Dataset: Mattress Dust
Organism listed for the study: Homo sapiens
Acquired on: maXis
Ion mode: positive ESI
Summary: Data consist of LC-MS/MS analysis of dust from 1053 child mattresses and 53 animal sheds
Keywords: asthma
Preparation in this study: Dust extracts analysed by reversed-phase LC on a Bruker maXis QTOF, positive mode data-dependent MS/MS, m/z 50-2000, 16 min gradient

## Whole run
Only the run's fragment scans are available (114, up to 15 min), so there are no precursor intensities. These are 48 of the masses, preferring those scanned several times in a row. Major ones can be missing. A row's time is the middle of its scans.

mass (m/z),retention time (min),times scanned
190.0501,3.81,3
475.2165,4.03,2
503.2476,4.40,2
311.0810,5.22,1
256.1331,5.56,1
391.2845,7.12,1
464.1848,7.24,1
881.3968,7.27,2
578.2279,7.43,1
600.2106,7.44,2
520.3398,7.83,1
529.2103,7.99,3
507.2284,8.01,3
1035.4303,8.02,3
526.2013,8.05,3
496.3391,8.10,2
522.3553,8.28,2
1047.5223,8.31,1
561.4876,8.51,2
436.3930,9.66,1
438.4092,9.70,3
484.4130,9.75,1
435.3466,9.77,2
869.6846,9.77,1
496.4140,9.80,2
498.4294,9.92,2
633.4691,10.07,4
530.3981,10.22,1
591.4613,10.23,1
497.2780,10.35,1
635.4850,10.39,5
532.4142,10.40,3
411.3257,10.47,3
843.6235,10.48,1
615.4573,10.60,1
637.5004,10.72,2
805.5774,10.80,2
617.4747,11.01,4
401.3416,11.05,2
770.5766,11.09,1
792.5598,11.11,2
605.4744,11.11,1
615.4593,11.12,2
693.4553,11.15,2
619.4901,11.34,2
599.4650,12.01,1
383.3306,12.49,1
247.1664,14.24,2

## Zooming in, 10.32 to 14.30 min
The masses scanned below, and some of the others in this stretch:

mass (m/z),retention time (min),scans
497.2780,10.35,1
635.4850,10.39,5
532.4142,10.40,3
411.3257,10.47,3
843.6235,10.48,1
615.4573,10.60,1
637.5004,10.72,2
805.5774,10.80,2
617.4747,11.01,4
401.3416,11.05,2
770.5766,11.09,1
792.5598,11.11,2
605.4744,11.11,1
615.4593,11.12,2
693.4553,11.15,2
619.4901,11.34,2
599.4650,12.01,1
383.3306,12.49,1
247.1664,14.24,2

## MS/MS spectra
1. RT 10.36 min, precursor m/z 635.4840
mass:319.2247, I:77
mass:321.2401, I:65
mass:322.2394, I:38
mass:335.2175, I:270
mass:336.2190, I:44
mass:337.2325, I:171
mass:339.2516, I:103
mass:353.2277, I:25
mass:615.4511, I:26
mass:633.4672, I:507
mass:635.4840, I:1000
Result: Ion formula C36H68NaO7+; adduct and structure open.
Peak assignments:
m/z 635.4840 C36H68NaO7+ precursor
m/z 353.2277 C18H34NaO5+
m/z 337.2325 C18H34NaO4+
m/z 335.2175 C18H32NaO4+

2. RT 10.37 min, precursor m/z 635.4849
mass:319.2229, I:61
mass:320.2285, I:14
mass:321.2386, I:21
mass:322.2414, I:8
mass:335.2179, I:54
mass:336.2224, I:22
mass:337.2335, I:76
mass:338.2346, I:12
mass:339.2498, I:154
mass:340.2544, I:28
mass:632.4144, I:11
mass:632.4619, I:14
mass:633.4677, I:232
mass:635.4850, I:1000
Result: Ion formula C36H68NaO7+; adduct and structure open.
Peak assignments:
m/z 635.4850 C36H68NaO7+ precursor
m/z 337.2335 C18H34NaO4+
m/z 321.2386 C18H34NaO3+
m/z 319.2229 C18H32NaO3+

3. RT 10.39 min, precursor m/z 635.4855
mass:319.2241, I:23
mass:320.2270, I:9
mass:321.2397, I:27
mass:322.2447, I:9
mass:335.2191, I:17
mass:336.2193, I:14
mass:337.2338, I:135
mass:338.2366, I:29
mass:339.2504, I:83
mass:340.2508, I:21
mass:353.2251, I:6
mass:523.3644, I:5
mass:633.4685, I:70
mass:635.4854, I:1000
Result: Tentative composition C36H68NaO7+.

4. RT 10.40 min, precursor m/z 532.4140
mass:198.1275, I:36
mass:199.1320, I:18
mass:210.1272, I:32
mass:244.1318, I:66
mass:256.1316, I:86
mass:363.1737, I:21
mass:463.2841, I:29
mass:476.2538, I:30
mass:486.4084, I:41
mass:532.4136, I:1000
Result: Tentative composition C36H54NO2+.
Peak assignments:
m/z 532.4136 C36H54NO2+ precursor
m/z 486.4084 C35H52N+ (loss of CH2O2)
m/z 256.1316 C16H18NO2+
m/z 244.1318 C15H18NO2+
m/z 210.1272 C15H16N+
m/z 198.1275 C14H16N+

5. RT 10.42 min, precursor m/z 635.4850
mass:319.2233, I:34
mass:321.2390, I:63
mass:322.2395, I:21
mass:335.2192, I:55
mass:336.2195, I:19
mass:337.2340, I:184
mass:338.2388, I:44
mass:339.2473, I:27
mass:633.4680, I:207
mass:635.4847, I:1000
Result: Ion formula C36H68NaO7+; adduct and structure open.
Peak assignments:
m/z 635.4847 C36H68NaO7+ precursor
m/z 339.2473 C18H36NaO4+

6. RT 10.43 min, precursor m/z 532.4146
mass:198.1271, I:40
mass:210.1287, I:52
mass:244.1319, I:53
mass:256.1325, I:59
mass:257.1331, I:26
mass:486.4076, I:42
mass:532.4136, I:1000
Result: Tentative composition C36H54NO2+. A better scan would help confirm this.
Peak assignments:
m/z 532.4136 C36H54NO2+ precursor
m/z 486.4076 C35H52N+ (loss of CH2O2)
m/z 256.1325 C16H18NO2+
m/z 244.1319 C15H18NO2+
m/z 210.1287 C15H16N+
m/z 198.1271 C14H16N+

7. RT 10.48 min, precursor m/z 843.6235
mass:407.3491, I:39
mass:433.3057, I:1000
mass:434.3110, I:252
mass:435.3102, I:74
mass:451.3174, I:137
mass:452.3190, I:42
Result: C56H84NaO4+; most likely C28H42O2 as [2M+Na]+. No structure assigned. Class: Steroids and steroid derivatives. Another ion of the same compound would help confirm this.

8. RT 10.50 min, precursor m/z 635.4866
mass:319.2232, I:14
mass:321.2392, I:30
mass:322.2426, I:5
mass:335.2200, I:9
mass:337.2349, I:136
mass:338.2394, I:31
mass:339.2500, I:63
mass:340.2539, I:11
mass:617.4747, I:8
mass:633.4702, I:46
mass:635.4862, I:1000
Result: Tentative composition C36H68NaO7+.
Peak assignments:
m/z 635.4862 C36H68NaO7+ precursor
m/z 617.4747 C36H66NaO6+ (loss of H2O)

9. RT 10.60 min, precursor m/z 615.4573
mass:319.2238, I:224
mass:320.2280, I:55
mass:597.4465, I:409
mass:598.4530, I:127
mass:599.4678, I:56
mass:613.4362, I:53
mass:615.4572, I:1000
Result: Ion formula C36H64NaO6+; adduct and structure open.
Peak assignments:
m/z 615.4572 C36H64NaO6+ precursor
m/z 597.4465 C36H62NaO5+ (loss of H2O)

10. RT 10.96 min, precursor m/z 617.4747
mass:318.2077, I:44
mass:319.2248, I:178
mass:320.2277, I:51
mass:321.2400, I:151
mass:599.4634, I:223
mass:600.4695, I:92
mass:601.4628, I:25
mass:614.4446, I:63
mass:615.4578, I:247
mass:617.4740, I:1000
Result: C36H66NaO6+; most likely C36H66O6 as [M+Na]+. No structure assigned.
Peak assignments:
m/z 617.4740 C36H66NaO6+ precursor
m/z 599.4634 C36H64NaO5+ (loss of H2O)

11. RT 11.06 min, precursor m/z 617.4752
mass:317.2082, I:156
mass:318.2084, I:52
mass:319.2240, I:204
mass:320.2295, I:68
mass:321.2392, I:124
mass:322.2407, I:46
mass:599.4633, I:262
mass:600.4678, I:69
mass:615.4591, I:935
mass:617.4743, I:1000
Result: C36H66NaO6+; most likely C36H66O6 as [M+Na]+. No structure assigned.

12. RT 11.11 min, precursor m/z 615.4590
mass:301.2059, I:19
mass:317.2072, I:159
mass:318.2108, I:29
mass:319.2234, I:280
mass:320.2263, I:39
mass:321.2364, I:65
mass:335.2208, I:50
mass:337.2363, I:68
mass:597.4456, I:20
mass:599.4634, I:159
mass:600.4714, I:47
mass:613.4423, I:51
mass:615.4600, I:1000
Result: Ion formula C36H64NaO6+; adduct and structure open.
Peak assignments:
m/z 615.4600 C36H64NaO6+ precursor
m/z 597.4456 C36H62NaO5+ (loss of H2O)
m/z 321.2364 C18H34NaO3+
m/z 317.2072 C18H30NaO3+

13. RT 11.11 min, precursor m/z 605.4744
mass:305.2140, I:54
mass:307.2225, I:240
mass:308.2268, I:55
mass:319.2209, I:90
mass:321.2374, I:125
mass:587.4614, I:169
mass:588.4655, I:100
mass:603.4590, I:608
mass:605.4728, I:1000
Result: Mass differences fit H2O to 587.4614. Tentative formulas, best first: C32H65N2O8+, score 0.44.

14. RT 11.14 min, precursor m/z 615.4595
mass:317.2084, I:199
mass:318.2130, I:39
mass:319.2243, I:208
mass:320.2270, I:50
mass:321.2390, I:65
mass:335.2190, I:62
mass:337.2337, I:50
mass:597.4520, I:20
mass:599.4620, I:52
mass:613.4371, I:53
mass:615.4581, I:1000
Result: Tentative composition C36H64NaO6+.
Peak assignments:
m/z 615.4581 C36H64NaO6+ precursor
m/z 597.4520 C36H62NaO5+ (loss of H2O)

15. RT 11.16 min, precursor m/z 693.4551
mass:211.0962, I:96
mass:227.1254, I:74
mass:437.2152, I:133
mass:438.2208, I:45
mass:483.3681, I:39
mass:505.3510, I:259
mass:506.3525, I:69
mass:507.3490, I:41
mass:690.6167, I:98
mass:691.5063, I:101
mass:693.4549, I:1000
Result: Tentative composition C37H66NaO10+.
Peak assignments:
m/z 693.4549 C37H66NaO10+ precursor
m/z 507.3490 C26H51O9+
m/z 437.2152 C21H34NaO8+

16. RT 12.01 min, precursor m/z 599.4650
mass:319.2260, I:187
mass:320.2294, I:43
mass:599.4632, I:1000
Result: C36H64NaO5+; most likely C36H64O5 as [M+Na]+. No structure assigned.

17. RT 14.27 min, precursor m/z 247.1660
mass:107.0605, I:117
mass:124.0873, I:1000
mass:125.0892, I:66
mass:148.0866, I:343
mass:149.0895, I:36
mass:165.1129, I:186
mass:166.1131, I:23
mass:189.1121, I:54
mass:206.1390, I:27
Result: Tentative composition C12H19N6+.
Peak assignments:
m/z 189.1121 C10H13N4+ (loss of C2H6N2)
m/z 165.1129 C8H13N4+ (loss of C4H6N2)
m/z 148.0866 C8H10N3+ (loss of C4H9N3)
m/z 124.0873 C6H10N3+
m/z 107.0605 C6H7N2+

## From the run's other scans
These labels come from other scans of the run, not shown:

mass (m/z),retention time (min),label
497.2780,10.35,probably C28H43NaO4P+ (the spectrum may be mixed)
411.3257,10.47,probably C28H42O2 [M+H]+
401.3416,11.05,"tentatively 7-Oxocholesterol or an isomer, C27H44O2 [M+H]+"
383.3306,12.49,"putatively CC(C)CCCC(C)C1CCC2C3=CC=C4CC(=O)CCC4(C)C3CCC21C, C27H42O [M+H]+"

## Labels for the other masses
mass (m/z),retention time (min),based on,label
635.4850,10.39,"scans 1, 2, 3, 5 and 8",C36H68NaO7+
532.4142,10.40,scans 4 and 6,tentatively C36H54NO2+
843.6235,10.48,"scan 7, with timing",probably [2M+Na]+ of the molecule that gives 411.3257 (C28H42O2)
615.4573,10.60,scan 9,C36H64NaO6+
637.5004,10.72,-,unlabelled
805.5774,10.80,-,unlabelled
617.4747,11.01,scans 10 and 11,probably C36H66O6 [M+Na]+
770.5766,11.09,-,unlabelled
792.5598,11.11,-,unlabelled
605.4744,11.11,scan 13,unlabelled
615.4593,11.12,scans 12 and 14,C36H64NaO6+
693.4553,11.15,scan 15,tentatively C37H66NaO10+
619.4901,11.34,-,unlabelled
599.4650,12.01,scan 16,probably C36H64O5 [M+Na]+
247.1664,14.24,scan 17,tentatively C12H19N6+

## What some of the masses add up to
- At 10.47 min, 2 masses probably come from one molecule, C28H42O2: 411.3257 [M+H]+ and 843.6235 [2M+Na]+.